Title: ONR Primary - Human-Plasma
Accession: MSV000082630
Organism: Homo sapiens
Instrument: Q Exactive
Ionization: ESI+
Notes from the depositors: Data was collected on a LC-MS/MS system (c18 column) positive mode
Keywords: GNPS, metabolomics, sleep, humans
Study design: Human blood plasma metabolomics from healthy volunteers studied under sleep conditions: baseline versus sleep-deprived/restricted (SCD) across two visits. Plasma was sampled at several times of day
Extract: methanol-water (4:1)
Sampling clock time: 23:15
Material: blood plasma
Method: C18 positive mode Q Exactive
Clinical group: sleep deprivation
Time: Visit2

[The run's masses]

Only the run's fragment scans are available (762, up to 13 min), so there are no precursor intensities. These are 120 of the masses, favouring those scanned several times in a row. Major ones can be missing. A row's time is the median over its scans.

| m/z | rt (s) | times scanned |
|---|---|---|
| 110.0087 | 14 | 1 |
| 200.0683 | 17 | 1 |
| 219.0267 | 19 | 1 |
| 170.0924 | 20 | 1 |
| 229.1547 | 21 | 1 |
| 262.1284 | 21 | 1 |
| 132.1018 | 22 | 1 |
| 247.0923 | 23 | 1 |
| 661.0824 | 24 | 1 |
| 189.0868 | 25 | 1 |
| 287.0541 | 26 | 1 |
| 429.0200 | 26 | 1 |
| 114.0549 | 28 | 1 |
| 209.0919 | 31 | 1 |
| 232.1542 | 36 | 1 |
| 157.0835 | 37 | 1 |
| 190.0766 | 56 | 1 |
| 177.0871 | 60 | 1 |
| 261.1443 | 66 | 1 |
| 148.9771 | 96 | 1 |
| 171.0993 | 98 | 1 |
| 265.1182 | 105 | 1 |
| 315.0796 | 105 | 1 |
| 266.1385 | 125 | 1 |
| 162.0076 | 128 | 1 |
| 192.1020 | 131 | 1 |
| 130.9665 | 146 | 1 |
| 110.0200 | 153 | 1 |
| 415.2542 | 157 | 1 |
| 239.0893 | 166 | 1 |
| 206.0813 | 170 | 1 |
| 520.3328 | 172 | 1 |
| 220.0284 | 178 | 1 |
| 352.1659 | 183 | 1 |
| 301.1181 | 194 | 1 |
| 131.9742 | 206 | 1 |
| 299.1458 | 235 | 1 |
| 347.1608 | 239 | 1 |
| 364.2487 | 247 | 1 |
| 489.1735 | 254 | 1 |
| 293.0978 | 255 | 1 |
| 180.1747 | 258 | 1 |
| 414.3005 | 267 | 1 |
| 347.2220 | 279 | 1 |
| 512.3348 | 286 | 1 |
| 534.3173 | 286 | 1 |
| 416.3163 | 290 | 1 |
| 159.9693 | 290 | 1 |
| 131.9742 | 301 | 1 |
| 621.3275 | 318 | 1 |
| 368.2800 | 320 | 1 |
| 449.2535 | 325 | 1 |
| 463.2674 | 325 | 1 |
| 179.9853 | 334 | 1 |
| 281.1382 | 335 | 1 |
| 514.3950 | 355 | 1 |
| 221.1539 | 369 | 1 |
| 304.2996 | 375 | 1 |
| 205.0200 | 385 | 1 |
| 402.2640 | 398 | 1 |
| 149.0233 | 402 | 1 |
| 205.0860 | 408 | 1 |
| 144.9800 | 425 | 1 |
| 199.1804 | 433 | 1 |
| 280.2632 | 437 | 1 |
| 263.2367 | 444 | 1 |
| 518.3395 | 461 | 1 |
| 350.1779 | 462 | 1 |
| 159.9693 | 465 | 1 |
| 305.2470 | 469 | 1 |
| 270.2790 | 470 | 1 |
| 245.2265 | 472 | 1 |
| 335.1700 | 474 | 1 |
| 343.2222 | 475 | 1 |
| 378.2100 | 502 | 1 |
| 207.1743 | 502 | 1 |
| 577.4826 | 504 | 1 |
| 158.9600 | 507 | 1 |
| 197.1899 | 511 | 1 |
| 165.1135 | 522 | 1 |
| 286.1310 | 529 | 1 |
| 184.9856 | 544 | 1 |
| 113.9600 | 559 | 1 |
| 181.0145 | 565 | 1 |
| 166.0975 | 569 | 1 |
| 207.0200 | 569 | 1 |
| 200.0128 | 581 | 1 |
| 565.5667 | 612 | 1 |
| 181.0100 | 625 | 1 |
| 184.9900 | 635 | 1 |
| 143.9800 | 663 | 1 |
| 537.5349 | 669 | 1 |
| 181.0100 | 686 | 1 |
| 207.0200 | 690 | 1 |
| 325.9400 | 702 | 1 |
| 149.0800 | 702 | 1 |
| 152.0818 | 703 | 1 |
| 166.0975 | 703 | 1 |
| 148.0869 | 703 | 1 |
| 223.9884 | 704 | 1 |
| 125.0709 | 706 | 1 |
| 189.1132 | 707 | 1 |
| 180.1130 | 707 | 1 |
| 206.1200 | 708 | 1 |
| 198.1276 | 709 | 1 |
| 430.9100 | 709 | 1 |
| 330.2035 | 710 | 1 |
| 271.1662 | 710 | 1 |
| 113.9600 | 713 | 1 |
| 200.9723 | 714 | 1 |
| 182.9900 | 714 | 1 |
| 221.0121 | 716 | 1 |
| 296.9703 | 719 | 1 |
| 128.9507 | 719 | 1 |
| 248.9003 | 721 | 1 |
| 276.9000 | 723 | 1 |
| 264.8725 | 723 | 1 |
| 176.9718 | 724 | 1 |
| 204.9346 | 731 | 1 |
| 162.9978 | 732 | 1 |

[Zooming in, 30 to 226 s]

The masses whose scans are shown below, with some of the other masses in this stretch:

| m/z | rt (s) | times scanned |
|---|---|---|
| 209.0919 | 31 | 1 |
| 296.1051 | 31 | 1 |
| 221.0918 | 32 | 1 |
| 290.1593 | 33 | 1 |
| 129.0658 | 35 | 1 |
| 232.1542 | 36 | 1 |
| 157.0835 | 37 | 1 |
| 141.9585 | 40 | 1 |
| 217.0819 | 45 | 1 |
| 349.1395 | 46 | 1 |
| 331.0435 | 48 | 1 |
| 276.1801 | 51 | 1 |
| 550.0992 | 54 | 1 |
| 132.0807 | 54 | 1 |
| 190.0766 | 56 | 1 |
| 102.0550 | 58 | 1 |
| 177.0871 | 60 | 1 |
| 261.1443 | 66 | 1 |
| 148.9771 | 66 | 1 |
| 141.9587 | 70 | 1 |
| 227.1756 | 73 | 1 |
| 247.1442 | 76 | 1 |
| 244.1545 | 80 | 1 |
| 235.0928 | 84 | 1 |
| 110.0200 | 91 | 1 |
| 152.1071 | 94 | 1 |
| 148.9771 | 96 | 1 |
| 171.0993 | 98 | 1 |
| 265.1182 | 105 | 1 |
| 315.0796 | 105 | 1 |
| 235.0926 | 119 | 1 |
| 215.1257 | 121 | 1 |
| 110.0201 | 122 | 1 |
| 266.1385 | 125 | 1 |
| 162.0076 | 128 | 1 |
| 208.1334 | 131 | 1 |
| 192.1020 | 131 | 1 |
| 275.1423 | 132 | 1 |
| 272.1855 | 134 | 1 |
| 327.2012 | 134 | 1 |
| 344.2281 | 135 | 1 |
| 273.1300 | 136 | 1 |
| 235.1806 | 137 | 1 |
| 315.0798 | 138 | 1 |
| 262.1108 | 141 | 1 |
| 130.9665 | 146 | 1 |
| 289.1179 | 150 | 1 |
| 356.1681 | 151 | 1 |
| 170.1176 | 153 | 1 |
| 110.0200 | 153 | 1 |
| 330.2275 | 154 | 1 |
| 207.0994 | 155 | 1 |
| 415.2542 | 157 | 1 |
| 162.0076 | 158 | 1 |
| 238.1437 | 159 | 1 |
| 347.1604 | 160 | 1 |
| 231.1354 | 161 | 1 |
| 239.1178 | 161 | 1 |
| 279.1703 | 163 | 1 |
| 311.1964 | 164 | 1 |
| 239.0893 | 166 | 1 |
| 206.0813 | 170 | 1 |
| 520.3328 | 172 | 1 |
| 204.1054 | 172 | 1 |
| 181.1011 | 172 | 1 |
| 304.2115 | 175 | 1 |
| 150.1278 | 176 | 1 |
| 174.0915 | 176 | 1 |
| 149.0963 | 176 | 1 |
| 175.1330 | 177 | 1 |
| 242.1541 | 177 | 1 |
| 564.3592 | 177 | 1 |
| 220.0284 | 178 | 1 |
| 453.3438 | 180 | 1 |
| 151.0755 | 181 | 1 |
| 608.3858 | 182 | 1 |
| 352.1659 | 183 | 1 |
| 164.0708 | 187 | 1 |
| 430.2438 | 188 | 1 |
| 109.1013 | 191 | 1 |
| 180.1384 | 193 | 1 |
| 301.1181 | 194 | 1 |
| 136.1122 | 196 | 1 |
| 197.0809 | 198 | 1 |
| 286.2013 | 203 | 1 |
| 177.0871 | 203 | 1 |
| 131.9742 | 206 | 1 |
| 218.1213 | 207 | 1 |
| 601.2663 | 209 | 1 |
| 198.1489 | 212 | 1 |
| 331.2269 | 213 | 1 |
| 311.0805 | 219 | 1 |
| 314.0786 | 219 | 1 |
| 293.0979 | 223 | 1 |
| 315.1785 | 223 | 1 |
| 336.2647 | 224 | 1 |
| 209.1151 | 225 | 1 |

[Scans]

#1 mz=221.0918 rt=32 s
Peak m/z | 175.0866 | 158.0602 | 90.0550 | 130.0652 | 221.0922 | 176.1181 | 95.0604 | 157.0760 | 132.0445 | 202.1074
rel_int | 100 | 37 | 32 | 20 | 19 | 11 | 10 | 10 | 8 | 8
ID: [M+H]+ of C11H12N2O3; best candidate, uncertain: Oxindolylalanine, NC(CC1C(=O)Nc2ccccc21)C(=O)O.
Candidates for C11H12N2O3 [M+H]+, with the chance of each: 0.56 Oxindolylalanine, NC(CC1C(=O)Nc2ccccc21)C(=O)O; 0.04 2-(3-amino-2-oxo-3,4-dihydro-1H-quinolin-4-yl)acetic acid, NC1C(=O)Nc2ccccc2C1CC(=O)O; 0.04 2-amino-3-(3-hydroxyindol-3-yl)propanoic acid, NC(CC1(O)C=Nc2ccccc21)C(=O)O; 0.04 O=C(O)C1CC2(O)c3ccccc3NC2N1; 0.32 other
Fragment ions: m/z 221.0922 C11H13N2O3+ (precursor); m/z 175.0866 C10H11N2O+ loss of CH2O2; m/z 158.0602 C10H8NO+ loss of CH5NO2; m/z 157.0760 C10H9N2+ loss of CH2O2 + H2O; m/z 132.0445 C8H6NO+ loss of C3H7NO2; m/z 130.0652 C9H8N+ loss of C2H5NO3; m/z 95.0604 C5H7N2+; m/z 90.0550 C3H8NO2+

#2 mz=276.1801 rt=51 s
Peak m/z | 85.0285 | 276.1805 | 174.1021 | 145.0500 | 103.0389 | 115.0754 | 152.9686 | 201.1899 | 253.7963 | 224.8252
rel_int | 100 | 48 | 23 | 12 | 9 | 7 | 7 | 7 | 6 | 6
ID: Composition C13H26NO5+; not identified further. A better scan would help confirm this.
Fragment ions: m/z 276.1805 C13H26NO5+ (precursor); m/z 145.0500 C6H9O4+; m/z 115.0754 C6H11O2+; m/z 103.0389 C4H7O3+; m/z 85.0285 C4H5O2+

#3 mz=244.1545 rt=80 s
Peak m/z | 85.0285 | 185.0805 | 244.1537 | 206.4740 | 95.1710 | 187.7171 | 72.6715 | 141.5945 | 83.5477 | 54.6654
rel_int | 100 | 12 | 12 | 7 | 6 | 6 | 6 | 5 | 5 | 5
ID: Composition C12H22NO4+; not identified further.
Fragment ions: m/z 244.1537 C12H22NO4+ (precursor); m/z 185.0805 C9H13O4+ loss of C3H9N; m/z 85.0285 C4H5O2+

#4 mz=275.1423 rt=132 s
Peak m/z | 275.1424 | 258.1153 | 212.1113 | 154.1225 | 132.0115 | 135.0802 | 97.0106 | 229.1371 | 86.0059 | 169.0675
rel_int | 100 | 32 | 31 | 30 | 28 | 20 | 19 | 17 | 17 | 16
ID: Ion C12H23N2O3S+, likely [M+H]+ of C12H22N2O3S; structure open. Likely class: Carboxylic acids and derivatives.
Candidates for C12H22N2O3S [M+H]+, with the chance of each: 0.13 NC(=O)CCCCCCCC1NC(C(=O)O)CS1 (in silico); 0.87 other
Fragment ions: m/z 275.1424 C12H23N2O3S+ (precursor); m/z 258.1153 C12H20NO3S+ loss of NH3; m/z 229.1371 C11H21N2OS+ loss of CH2O2; m/z 212.1113 C11H18NOS+ loss of CH5NO2; m/z 169.0675 C9H13OS+; m/z 154.1225 C9H16NO+; m/z 135.0802 C9H11O+; m/z 132.0115 C4H6NO2S+; m/z 97.0106 C5H5S+; m/z 86.0059 C3H4NS+

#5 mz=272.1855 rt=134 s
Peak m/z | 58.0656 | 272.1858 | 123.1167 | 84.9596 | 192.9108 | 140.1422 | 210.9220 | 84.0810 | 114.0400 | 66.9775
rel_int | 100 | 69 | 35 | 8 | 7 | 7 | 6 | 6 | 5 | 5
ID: Ion formula probably C14H26NO4+. A better scan would help confirm this.
Candidates for C14H25NO4 [M+H]+, with the chance of each: 0.05 COC(=O)CCC(=O)OC1CC(C)(C)NC(C)(C)C1; 0.03 CC1(C)CC(OC(=O)CCCC(=O)O)CC(C)(C)N1; 0.03 CC(CC(=O)OC1CC(C)(C)NC(C)(C)C1)C(=O)O; 0.89 other
Fragment ions: m/z 272.1858 C14H26NO4+ (precursor); m/z 123.1167 C9H15+; m/z 84.0810 C5H10N+; m/z 58.0656 C3H8N+

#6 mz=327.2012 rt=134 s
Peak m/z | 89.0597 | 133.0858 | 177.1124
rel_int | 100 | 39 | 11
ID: Composition C14H31O8+; not identified further.
Fragment ions: m/z 177.1124 C8H17O4+; m/z 133.0858 C6H13O3+; m/z 89.0597 C4H9O2+

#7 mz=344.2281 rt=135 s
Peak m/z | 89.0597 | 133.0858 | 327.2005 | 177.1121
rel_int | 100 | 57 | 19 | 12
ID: Best structure, with high confidence: heptaethylene glycol, OCCOCCOCCOCCOCCOCCOCCO (C14H30O8, [M+NH4]+).
Candidates for C14H30O8 [M+NH4]+, with the chance of each: 0.95 heptaethylene glycol, OCCOCCOCCOCCOCCOCCOCCO; 0.05 other
Fragment ions: m/z 327.2005 C14H31O8+ loss of NH3; m/z 177.1121 C8H17O4+ from *CCOCCOCCOCCO; m/z 133.0858 C6H13O3+ from *CCOCCOCCO; m/z 89.0597 C4H9O2+ from *CCOCCO

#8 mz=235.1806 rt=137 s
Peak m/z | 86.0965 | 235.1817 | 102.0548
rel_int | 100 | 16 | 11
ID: Ion C14H23N2O+, likely [M+H]+ of C14H22N2O; structure open. Likely class: Benzene and substituted derivatives.
Fragment ions: m/z 235.1817 C14H23N2O+ (precursor); m/z 86.0965 C5H12N+

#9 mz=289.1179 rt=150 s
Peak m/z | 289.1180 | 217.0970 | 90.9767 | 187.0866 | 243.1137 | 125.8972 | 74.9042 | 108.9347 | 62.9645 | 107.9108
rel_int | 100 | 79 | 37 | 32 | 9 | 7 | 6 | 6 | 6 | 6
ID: Composition C15H17N2O4+; not identified further. A better scan would help confirm this.
Fragment ions: m/z 289.1180 C15H17N2O4+ (precursor); m/z 243.1137 C14H15N2O2+ loss of CH2O2; m/z 217.0970 C12H13N2O2+ loss of C3H4O2; m/z 187.0866 C11H11N2O+

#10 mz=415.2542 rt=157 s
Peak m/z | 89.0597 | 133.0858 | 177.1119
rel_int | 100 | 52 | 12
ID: Best structure, with high confidence: Nonaethylene glycol, OCCOCCOCCOCCOCCOCCOCCOCCOCCO (C18H38O10, [M+H]+).
Candidates for C18H38O10 [M+H]+, with the chance of each: 0.92 Nonaethylene glycol, OCCOCCOCCOCCOCCOCCOCCOCCOCCO; 0.08 other
Fragment ions: m/z 177.1119 C8H17O4+ from *CCOCCOCCOCCO; m/z 133.0858 C6H13O3+ from *CCOCCOCCO; m/z 89.0597 C4H9O2+ from *CCOCCO

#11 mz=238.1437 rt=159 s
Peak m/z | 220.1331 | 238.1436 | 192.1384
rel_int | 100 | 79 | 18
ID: Ion C13H20NO3+, likely [M+H]+ of C13H19NO3; structure open.
Fragment ions: m/z 238.1436 C13H20NO3+ (precursor); m/z 220.1331 C13H18NO2+ loss of H2O; m/z 192.1384 C12H18NO+ loss of CH2O2

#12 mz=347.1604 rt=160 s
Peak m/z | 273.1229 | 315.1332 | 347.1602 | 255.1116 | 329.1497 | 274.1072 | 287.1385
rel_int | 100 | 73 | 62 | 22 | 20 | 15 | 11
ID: Composition C18H23N2O5+; not identified further.
Fragment ions: m/z 347.1602 C18H23N2O5+ (precursor); m/z 329.1497 C18H21N2O4+ loss of H2O; m/z 315.1332 C17H19N2O4+ loss of CH4O; m/z 287.1385 C16H19N2O3+ loss of C2H4O2; m/z 274.1072 C15H16NO4+ loss of C3H7NO; m/z 273.1229 C15H17N2O3+ loss of C3H6O2

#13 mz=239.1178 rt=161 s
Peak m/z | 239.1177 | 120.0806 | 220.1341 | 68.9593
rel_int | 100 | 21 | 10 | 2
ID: Ion C15H15N2O+, likely [M+H]+ of C15H14N2O; structure open.
Fragment ions: m/z 239.1177 C15H15N2O+ (precursor); m/z 120.0806 C8H10N+

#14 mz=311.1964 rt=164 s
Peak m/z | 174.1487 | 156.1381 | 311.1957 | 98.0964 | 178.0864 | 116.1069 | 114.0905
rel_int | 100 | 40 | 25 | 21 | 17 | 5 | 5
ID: Ion formula probably C16H27N2O4+.
Candidates for C16H26N2O4 [M+H]+, with the chance of each: 0.15 CC(O)CN(CC(C)O)CC(C)OC(=O)Nc1ccccc1 (in silico); 0.85 other
Fragment ions: m/z 311.1957 C16H27N2O4+ (precursor); m/z 178.0864 C10H12NO2+; m/z 174.1487 C9H20NO2+; m/z 156.1381 C9H18NO+; m/z 116.1069 C6H14NO+; m/z 114.0905 C6H12NO+; m/z 98.0964 C6H12N+

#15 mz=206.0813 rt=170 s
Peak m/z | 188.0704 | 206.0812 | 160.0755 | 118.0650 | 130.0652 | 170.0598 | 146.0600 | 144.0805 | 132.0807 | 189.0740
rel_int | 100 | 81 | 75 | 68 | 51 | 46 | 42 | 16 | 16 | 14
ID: Putatively Indolelactic acid (C11H11NO3, [M+H]+): O=C(O)C(O)Cc1c[nH]c2ccccc12. Belongs to Organoheterocyclic compounds > Indoles and derivatives.
Fragment ions: m/z 206.0812 C11H12NO3+ (precursor); m/z 188.0704 C11H10NO2+ loss of H2O; m/z 170.0598 C11H8NO+ loss of 2 H2O; m/z 160.0755 C10H10NO+ loss of CH2O2; m/z 146.0600 C9H8NO+ loss of C2H4O2; m/z 144.0805 C10H10N+ loss of CH2O3; m/z 132.0807 C9H10N+ from *Cc1c[nH]c2ccccc12; m/z 130.0652 C9H8N+ indolylmethyl (quinolinium); m/z 118.0650 C8H8N+ from *c1c[nH]c2ccccc12

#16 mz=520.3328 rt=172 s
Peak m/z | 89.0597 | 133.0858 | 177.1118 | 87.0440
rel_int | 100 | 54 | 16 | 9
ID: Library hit: undecaethylene glycol; C22H46O12; [M+NH4]+; OCCOCCOCCOCCOCCOCCOCCOCCOCCOCCOCCO.
Fragment ions: m/z 177.1118 C8H17O4+ from *CCOCCOCCOCCO; m/z 133.0858 C6H13O3+ from *CCOCCOCCO; m/z 89.0597 C4H9O2+ from *CCOCCO; m/z 87.0440 C4H7O2+

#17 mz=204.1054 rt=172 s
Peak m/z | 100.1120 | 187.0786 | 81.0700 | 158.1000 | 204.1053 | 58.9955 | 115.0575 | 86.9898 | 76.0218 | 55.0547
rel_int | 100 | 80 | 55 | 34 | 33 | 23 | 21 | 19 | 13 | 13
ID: Ion C9H18NO2S+, likely [M+H]+ of C9H17NO2S; structure open.
Candidates for C9H17NO2S [M+H]+, with the chance of each: 0.27 2-pentyl-1,3-thiazolidine-4-carboxylic acid, CCCCCC1NC(C(=O)O)CS1; 0.12 2-pentan-2-yl-1,3-thiazolidine-4-carboxylic acid, CCCC(C)C1NC(C(=O)O)CS1; 0.04 CC(C)CCC1NC(C(=O)O)CS1 (in silico); 0.03 CCC(C)CC1NC(C(=O)O)CS1 (in silico); 0.54 other
Fragment ions: m/z 204.1053 C9H18NO2S+ (precursor); m/z 187.0786 C9H15O2S+ loss of NH3; m/z 158.1000 C8H16NS+ loss of CH2O2; m/z 115.0575 C6H11S+ loss of C3H7NO2; m/z 100.1120 C6H14N+; m/z 86.9898 C3H3OS+; m/z 81.0700 C6H9+; m/z 76.0218 C2H6NS+; m/z 58.9955 C2H3S+; m/z 55.0547 C4H7+

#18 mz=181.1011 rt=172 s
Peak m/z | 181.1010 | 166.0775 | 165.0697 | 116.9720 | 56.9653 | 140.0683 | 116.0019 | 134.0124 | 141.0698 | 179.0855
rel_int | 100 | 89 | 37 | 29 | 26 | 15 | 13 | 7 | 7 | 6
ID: Composition C14H13+; not identified further.
Fragment ions: m/z 181.1010 C14H13+ (precursor); m/z 166.0775 C13H10+•; m/z 165.0697 C13H9+ loss of CH4

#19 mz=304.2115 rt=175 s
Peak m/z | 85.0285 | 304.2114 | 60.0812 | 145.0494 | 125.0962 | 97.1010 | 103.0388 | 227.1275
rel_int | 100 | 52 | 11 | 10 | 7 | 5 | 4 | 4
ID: Lipid: CAR 8:0;O (C15H29NO5, [M+H]+).
Fragment ions: m/z 304.2114 C15H30NO5+ (precursor); m/z 227.1275 C12H19O4+; m/z 145.0494 C6H9O4+; m/z 125.0962 C8H13O+; m/z 103.0388 C4H7O3+; m/z 97.1010 C7H13+; m/z 85.0285 C4H5O2+; m/z 60.0812 C3H10N+

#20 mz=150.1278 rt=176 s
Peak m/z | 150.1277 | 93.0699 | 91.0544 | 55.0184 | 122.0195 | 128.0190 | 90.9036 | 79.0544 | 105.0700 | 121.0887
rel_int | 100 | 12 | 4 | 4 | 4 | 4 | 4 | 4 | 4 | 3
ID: Composition C10H16N+; not identified further.
Fragment ions: m/z 150.1277 C10H16N+ (precursor); m/z 121.0887 C8H11N+•; m/z 105.0700 C8H9+ loss of C2H7N; m/z 93.0699 C7H9+ loss of C3H7N; m/z 91.0544 C7H7+ loss of C3H9N; m/z 79.0544 C6H7+ loss of C4H9N

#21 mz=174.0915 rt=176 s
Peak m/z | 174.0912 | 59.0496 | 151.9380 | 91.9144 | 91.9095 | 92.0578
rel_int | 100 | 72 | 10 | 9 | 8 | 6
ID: Ion formula probably C11H12NO+.
Fragment ions: m/z 174.0912 C11H12NO+ (precursor); m/z 59.0496 C3H7O+

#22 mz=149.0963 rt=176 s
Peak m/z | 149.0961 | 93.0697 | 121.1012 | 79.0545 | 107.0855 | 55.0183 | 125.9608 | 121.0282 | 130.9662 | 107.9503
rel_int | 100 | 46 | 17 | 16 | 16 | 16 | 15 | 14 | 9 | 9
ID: Composition C10H13O+; not identified further.
Candidates for C10H14O2 [M+H-H2O]+, with the chance of each: 0.04 4-cyclohexa-1,5-dien-1-ylbutanoic acid, O=C(O)CCCC1=CCCC=C1; 0.96 other
Fragment ions: m/z 149.0961 C10H13O+ (precursor); m/z 121.1012 C9H13+ loss of CO; m/z 107.0855 C8H11+ loss of C2H2O; m/z 93.0697 C7H9+ loss of C3H4O; m/z 79.0545 C6H7+ loss of C4H6O; m/z 55.0183 C3H3O+ loss of C7H10

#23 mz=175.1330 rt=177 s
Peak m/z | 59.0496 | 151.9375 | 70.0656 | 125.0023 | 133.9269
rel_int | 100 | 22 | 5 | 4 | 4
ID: Ion C9H19O3+, likely [M+H]+ of C9H18O3; structure open.
Candidates for C9H18O3 [M+H]+, with the chance of each: 0.36 2,4,6-Triethyl-1,3,5-trioxane, CCC1OC(CC)OC(CC)O1; 0.64 other
Fragment ions: m/z 59.0496 C3H7O+

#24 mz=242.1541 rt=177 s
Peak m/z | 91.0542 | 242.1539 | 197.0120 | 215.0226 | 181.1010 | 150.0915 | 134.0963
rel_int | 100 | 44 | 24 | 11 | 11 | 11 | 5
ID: Composition C16H20NO+; not identified further.
Fragment ions: m/z 242.1539 C16H20NO+ (precursor); m/z 181.1010 C14H13+ loss of C2H7NO; m/z 150.0915 C9H12NO+ loss of C7H8; m/z 134.0963 C9H12N+; m/z 91.0542 C7H7+

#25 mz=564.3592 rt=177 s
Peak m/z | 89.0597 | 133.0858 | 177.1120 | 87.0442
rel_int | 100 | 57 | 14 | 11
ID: [M+NH4]+ of C24H50O13. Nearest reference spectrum dodecaethylene glycol, C(COCCOCCOCCOCCOCCO)OCCOCCOCCOCCOCCOCCO; the fit is partial, so an isomer is as likely. Belongs to Organic oxygen compounds / Organooxygen compounds.
Fragment ions: m/z 177.1120 C8H17O4+; m/z 133.0858 C6H13O3+; m/z 89.0597 C4H9O2+; m/z 87.0442 C4H7O2+

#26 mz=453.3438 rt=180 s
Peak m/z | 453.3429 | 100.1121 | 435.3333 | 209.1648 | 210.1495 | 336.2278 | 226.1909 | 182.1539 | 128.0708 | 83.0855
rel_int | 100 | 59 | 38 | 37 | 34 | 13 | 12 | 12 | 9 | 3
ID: Composition C24H45N4O4+; not identified further. Likely class: Lactams.
Fragment ions: m/z 453.3429 C24H45N4O4+ (precursor); m/z 435.3333 C24H43N4O3+ loss of H2O; m/z 336.2278 C18H30N3O3+; m/z 226.1909 C12H24N3O+; m/z 210.1495 C12H20NO2+; m/z 209.1648 C12H21N2O+; m/z 182.1539 C11H20NO+; m/z 128.0708 C6H10NO2+; m/z 100.1121 C6H14N+; m/z 83.0855 C6H11+

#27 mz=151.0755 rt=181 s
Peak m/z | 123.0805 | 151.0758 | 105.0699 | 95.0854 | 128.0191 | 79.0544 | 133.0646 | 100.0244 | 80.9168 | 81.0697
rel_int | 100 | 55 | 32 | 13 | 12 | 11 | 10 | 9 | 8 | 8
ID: Composition C9H11O2+; not identified further.
Fragment ions: m/z 151.0758 C9H11O2+ (precursor); m/z 133.0646 C9H9O+ loss of H2O; m/z 123.0805 C8H11O+ loss of CO; m/z 105.0699 C8H9+ loss of CH2O2; m/z 95.0854 C7H11+ loss of C2O2; m/z 81.0697 C6H9+ loss of C3H2O2; m/z 79.0544 C6H7+ loss of C3H4O2

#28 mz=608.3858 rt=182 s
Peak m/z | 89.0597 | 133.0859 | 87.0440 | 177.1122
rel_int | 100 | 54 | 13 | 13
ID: Best structure, with high confidence: HO-PEG13-OH, OCCOCCOCCOCCOCCOCCOCCOCCOCCOCCOCCOCCOCCO (C26H54O14, [M+NH4]+).
Candidates for C26H54O14 [M+NH4]+, with the chance of each: 0.97 HO-PEG13-OH, OCCOCCOCCOCCOCCOCCOCCOCCOCCOCCOCCOCCOCCO; 0.03 other
Fragment ions: m/z 177.1122 C8H17O4+ from *CCOCCOCCOCCO; m/z 133.0859 C6H13O3+ from *CCOCCOCCO; m/z 89.0597 C4H9O2+ from *CCOCCO; m/z 87.0440 C4H7O2+

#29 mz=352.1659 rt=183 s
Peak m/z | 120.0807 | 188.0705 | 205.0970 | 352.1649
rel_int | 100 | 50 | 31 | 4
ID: [M+H]+, C20H21N3O3, NC(Cc1ccccc1)C(=O)NC(Cc1c[nH]c2ccccc12)C(=O)O, H-phe-trp-oh [level 2]. Compound class: Organic acids and derivatives > Carboxylic acids and derivatives.
Fragment ions: m/z 352.1649 C20H22N3O3+ (precursor); m/z 205.0970 C11H13N2O2+ from *NC(Cc1c[nH]c2ccccc12)C(=O)O; m/z 188.0705 C11H10NO2+ from *C(Cc1c[nH]c2ccccc12)C(=O)O; m/z 120.0807 C8H10N+ phenylalanine immonium

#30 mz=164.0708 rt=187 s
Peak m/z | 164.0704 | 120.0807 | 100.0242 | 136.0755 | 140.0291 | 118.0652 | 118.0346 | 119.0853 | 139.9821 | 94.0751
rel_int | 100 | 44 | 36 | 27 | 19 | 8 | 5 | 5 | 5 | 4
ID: Ion C9H10NO2+, likely [M+H]+ of C9H9NO2; structure open.
Fragment ions: m/z 164.0704 C9H10NO2+ (precursor); m/z 136.0755 C8H10NO+ loss of CO; m/z 120.0807 C8H10N+ loss of CO2; m/z 118.0652 C8H8N+ loss of CH2O2

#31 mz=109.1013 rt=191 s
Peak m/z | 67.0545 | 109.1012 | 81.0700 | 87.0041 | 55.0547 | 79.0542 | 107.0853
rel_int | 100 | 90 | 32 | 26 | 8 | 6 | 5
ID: Composition C8H13+; not identified further.
Fragment ions: m/z 109.1012 C8H13+ (precursor); m/z 81.0700 C6H9+ loss of C2H4; m/z 79.0542 C6H7+ loss of C2H6; m/z 67.0545 C5H7+ loss of C3H6; m/z 55.0547 C4H7+ loss of C4H6

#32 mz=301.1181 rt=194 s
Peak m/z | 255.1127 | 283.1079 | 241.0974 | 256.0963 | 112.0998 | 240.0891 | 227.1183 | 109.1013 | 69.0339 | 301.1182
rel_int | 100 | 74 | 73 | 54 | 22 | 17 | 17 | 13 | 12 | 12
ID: Ion C16H17N2O4+, likely [M+H]+ of C16H16N2O4; structure open.
Candidates for C16H16N2O4 [M+H]+, with the chance of each: 0.05 C=CC1=C(C)C(=CC2=C(C)C(=CCC(=O)O)C(=O)N2)NC1=O (in silico); 0.05 C=CC1=C(C)C(=O)NC1=CC1=C(C)C(=CCC(=O)O)C(=O)N1 (in silico); 0.90 other
Fragment ions: m/z 301.1182 C16H17N2O4+ (precursor); m/z 283.1079 C16H15N2O3+ loss of H2O; m/z 256.0963 C15H14NO3+ loss of CH3NO; m/z 255.1127 C15H15N2O2+ loss of CH2O2; m/z 241.0974 C14H13N2O2+ loss of C2H4O2; m/z 240.0891 C14H12N2O2+•; m/z 227.1183 C14H15N2O+ loss of C2H2O3; m/z 109.1013 C8H13+; m/z 69.0339 C4H5O+

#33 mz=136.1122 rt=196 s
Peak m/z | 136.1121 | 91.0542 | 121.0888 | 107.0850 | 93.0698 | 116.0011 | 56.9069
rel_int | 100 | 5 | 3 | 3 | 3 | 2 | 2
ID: Composition C9H14N+; not identified further.
Fragment ions: m/z 136.1121 C9H14N+ (precursor); m/z 121.0888 C8H11N+•; m/z 107.0850 C8H11+ loss of CH3N; m/z 93.0698 C7H9+ loss of C2H5N; m/z 91.0542 C7H7+ loss of C2H7N

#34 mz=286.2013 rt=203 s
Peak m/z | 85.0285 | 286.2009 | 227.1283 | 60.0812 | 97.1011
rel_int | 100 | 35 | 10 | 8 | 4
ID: Composition C15H28NO4+; not identified further. Likely class: Fatty Acyls.
Fragment ions: m/z 286.2009 C15H28NO4+ (precursor); m/z 227.1283 C12H19O4+ loss of C3H9N; m/z 97.1011 C7H13+; m/z 85.0285 C4H5O2+; m/z 60.0812 C3H10N+

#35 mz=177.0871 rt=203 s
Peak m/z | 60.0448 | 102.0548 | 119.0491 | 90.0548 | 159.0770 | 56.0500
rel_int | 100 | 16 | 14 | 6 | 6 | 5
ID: Tentatively H-ser-ala-oh, CC(NC(=O)C(N)CO)C(=O)O or a related isomer (C6H12N2O4, [M+H]+). Likely class: Carboxylic acids and derivatives.
Fragment ions: m/z 159.0770 C6H11N2O3+ loss of H2O; m/z 102.0548 C4H8NO2+ loss of C2H5NO2; m/z 90.0548 C3H8NO2+ loss of C3H5NO2; m/z 60.0448 C2H6NO+; m/z 56.0500 C3H6N+

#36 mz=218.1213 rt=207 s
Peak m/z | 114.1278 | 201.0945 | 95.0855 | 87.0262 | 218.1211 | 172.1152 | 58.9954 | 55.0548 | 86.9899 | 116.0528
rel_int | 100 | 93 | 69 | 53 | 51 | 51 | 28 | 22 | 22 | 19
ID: Ion C10H20NO2S+, likely [M+H]+ of C10H19NO2S; structure open. Likely class: Carboxylic acids and derivatives.
Candidates for C10H19NO2S [M+H]+, with the chance of each: 0.38 2-hexyl-1,3-thiazolidine-4-carboxylic acid, CCCCCCC1NC(C(=O)O)CS1; 0.62 other
Fragment ions: m/z 218.1211 C10H20NO2S+ (precursor); m/z 201.0945 C10H17O2S+ loss of NH3; m/z 172.1152 C9H18NS+ loss of CH2O2; m/z 116.0528 C5H10NS+; m/z 114.1278 C7H16N+; m/z 95.0855 C7H11+; m/z 87.0262 C4H7S+; m/z 86.9899 C3H3OS+; m/z 58.9954 C2H3S+; m/z 55.0548 C4H7+

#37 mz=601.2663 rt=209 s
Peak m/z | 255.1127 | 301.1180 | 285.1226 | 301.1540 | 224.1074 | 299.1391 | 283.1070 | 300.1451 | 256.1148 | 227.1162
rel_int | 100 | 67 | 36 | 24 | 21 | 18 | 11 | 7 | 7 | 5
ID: Composition C33H37N4O7+; not identified further. Likely class: Tetrapyrroles and derivatives.
Fragment ions: m/z 301.1540 C17H21N2O3+; m/z 301.1180 C16H17N2O4+; m/z 299.1391 C17H19N2O3+; m/z 285.1226 C16H17N2O3+; m/z 283.1070 C16H15N2O3+; m/z 255.1127 C15H15N2O2+; m/z 224.1074 C15H14NO+

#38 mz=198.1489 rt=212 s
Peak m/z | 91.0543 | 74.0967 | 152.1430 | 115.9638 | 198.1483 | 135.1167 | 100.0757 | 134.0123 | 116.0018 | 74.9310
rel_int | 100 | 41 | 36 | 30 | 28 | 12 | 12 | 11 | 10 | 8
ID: Composition C11H20NO2+; not identified further.
Fragment ions: m/z 198.1483 C11H20NO2+ (precursor); m/z 152.1430 C10H18N+ loss of CH2O2; m/z 135.1167 C10H15+ loss of CH5NO2; m/z 100.0757 C5H10NO+ loss of C6H10O; m/z 91.0543 C7H7+; m/z 74.0967 C4H12N+

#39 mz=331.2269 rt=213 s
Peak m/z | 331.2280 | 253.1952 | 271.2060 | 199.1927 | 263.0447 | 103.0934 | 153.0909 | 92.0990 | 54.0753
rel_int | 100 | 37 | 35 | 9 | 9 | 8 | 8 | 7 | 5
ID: Composition C21H31O3+; not identified further. Likely class: Steroids and steroid derivatives.
Candidates for C21H30O3 [M+H]+, with the chance of each: 0.09 CC(=O)OC1CCC2(C)C(CCC3C4=CCC(=O)C4(C)CCC32)C1; 0.05 CC(=O)OC1CCC2C3C(C)CC4=C(CCC(=O)C4)C3CCC12C; 0.05 CC(=O)OC1CCC2C3CC(C)C4=C(CCC(=O)C4)C3CCC12C; 0.04 CC(=O)OC1CCC2C3CCC4(C3CCC12C)C1C(=O)CC(C)C14; 0.77 other
Fragment ions: m/z 331.2280 C21H31O3+ (precursor); m/z 271.2060 C19H27O+ loss of C2H4O2; m/z 253.1952 C19H25+ loss of C2H6O3; m/z 153.0909 C9H13O2+

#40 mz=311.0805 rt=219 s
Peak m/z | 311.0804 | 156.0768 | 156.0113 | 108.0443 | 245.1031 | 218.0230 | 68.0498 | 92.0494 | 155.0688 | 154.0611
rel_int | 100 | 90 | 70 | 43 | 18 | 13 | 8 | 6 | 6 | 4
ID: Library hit: Sulfadimethoxine; C12H14N4O4S; [M+H]+; COc1cc(NS(=O)(=O)c2ccc(N)cc2)nc(OC)n1. Could also be Sulfadoxine (COc1ncnc(NS(=O)(=O)c2ccc(N)cc2)c1OC).
Fragment ions: m/z 311.0804 C12H15N4O4S+ (precursor); m/z 245.1031 C12H13N4O2+ loss of H2O2S; m/z 218.0230 C6H8N3O4S+ loss of C6H7N; m/z 156.0768 C6H10N3O2+; m/z 156.0113 C6H6NO2S+; m/z 154.0611 C6H8N3O2+; m/z 108.0443 C6H6NO+; m/z 92.0494 C6H6N+

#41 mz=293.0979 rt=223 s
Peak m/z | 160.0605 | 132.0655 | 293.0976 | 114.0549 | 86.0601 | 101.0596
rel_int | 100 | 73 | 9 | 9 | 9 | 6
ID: [M+H]+ of EDTA (C10H16N2O8); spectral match. O=C(O)CN(CCN(CC(=O)O)CC(=O)O)CC(=O)O A positional isomer or stereoisomer could give the same spectrum. Class: Organic acids and derivatives > Carboxylic acids and derivatives.
Fragment ions: m/z 293.0976 C10H17N2O8+ (precursor); m/z 160.0605 C6H10NO4+ from *CCN(CC(=O)O)CC(=O)O; m/z 132.0655 C5H10NO3+; m/z 114.0549 C5H8NO2+; m/z 86.0601 C4H8NO+

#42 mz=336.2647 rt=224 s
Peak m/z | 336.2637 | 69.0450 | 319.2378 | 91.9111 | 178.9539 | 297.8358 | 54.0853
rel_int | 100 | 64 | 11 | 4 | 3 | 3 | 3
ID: Ion C19H34N3O2+, likely [M+H]+ of C19H33N3O2; structure open.
Fragment ions: m/z 336.2637 C19H34N3O2+ (precursor); m/z 319.2378 C19H31N2O2+ loss of NH3; m/z 69.0450 C3H5N2+

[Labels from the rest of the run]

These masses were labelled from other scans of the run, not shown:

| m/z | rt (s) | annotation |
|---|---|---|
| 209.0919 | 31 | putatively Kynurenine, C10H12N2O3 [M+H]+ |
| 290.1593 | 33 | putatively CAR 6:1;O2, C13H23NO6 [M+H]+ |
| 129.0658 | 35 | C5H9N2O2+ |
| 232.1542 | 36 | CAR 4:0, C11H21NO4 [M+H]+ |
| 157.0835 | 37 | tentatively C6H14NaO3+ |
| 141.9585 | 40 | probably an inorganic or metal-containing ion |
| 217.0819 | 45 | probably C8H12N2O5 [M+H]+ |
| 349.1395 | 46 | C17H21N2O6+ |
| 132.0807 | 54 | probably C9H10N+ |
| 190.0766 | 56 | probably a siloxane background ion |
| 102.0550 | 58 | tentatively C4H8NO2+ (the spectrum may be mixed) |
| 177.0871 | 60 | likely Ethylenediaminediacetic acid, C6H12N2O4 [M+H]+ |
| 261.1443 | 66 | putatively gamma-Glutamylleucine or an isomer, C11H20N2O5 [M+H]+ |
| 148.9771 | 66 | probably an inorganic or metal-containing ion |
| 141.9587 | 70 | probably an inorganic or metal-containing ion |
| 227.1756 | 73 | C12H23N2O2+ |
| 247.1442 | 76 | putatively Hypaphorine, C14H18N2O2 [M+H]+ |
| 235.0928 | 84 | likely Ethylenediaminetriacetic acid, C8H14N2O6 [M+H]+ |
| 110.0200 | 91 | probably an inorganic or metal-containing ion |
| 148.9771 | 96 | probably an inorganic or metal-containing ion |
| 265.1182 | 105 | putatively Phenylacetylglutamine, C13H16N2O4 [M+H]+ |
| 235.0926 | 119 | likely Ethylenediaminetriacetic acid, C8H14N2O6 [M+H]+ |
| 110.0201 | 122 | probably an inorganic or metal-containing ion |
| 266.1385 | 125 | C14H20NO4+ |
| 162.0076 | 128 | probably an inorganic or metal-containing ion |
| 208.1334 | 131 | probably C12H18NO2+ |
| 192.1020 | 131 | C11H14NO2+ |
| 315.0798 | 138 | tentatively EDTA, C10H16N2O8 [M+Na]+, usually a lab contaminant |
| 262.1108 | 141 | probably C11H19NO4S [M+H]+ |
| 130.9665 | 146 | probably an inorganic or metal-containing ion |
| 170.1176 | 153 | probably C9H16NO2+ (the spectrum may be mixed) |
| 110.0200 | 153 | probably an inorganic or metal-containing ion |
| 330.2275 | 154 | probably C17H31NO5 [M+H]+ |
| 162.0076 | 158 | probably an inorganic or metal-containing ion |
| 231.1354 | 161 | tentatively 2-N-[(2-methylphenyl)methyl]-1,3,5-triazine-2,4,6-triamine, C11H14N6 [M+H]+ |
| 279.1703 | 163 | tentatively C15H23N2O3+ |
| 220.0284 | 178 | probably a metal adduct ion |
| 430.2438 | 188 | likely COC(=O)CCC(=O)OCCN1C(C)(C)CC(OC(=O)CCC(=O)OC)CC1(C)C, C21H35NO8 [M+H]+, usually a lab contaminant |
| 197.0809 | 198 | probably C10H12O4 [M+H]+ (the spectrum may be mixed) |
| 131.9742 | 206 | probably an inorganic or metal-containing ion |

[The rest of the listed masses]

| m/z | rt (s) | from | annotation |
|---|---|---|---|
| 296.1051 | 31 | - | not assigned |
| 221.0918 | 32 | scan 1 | tentatively Oxindolylalanine, C11H12N2O3 [M+H]+ |
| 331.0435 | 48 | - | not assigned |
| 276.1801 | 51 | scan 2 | probably C13H26NO5+ |
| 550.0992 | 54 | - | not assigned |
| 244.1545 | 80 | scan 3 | C12H22NO4+ |
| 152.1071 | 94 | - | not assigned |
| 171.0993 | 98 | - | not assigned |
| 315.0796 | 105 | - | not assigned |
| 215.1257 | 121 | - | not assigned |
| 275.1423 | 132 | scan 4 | probably C12H22N2O3S [M+H]+ |
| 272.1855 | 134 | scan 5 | tentatively C14H26NO4+ |
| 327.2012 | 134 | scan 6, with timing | probably [M+H]+ of the molecule that gives 344.2281 (heptaethylene glycol), usually a lab contaminant |
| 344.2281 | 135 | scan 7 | heptaethylene glycol, C14H30O8 [M+NH4]+, usually a lab contaminant |
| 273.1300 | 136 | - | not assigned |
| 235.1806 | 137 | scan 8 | probably C14H22N2O [M+H]+ |
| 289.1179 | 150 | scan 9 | probably C15H17N2O4+ |
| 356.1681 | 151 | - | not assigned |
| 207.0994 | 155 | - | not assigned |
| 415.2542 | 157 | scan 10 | Nonaethylene glycol, C18H38O10 [M+H]+, usually a lab contaminant |
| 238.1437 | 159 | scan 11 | probably C13H19NO3 [M+H]+ |
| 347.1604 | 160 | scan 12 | C18H23N2O5+ |
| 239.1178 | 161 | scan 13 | probably C15H14N2O [M+H]+ |
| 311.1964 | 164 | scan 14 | tentatively C16H27N2O4+ |
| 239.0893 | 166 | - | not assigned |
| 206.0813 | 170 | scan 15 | putatively Indolelactic acid, C11H11NO3 [M+H]+ |
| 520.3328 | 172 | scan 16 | putatively undecaethylene glycol, C22H46O12 [M+NH4]+, usually a lab contaminant |
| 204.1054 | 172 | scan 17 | probably C9H17NO2S [M+H]+ |
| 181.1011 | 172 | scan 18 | C14H13+ |
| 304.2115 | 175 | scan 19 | CAR 8:0;O, C15H29NO5 [M+H]+ |
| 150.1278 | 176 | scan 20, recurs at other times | C10H16N+ (perhaps background, or a peak's tail) |
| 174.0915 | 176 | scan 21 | tentatively C11H12NO+ |
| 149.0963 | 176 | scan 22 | C10H13O+ |
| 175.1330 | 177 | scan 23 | probably C9H18O3 [M+H]+ |
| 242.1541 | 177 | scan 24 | C16H20NO+ |
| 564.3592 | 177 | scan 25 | tentatively dodecaethylene glycol or an isomer, C24H50O13 [M+NH4]+, usually a lab contaminant |
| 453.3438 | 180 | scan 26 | C24H45N4O4+ |
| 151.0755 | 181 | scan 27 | C9H11O2+ |
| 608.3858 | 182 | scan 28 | HO-PEG13-OH, C26H54O14 [M+NH4]+, usually a lab contaminant |
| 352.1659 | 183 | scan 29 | putatively H-phe-trp-oh, C20H21N3O3 [M+H]+ |
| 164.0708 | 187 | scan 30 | probably C9H9NO2 [M+H]+ |
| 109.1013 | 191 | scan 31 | C8H13+ |
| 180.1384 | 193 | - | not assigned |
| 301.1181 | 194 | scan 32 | probably C16H16N2O4 [M+H]+ |
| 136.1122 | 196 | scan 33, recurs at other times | C9H14N+ (perhaps background, or a peak's tail) |
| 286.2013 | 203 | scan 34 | C15H28NO4+ |
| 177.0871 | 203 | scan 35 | tentatively H-ser-ala-oh or an isomer, C6H12N2O4 [M+H]+ |
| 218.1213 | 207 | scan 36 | probably C10H19NO2S [M+H]+ |
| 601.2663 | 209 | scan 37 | C33H37N4O7+ |
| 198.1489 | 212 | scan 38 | C11H20NO2+ |
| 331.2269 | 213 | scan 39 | C21H31O3+ |
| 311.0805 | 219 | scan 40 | putatively Sulfadimethoxine or an isomer, C12H14N4O4S [M+H]+, often an added standard |
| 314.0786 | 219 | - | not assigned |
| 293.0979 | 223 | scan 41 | putatively EDTA, C10H16N2O8 [M+H]+, usually a lab contaminant |
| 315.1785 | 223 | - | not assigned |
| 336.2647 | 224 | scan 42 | probably C19H33N3O2 [M+H]+ |
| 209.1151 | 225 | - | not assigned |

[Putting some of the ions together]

- At 135 s, 2 masses probably come from one molecule, heptaethylene glycol (C14H30O8), usually a lab contaminant: 344.2281 [M+NH4]+ and 327.2012 [M+H]+.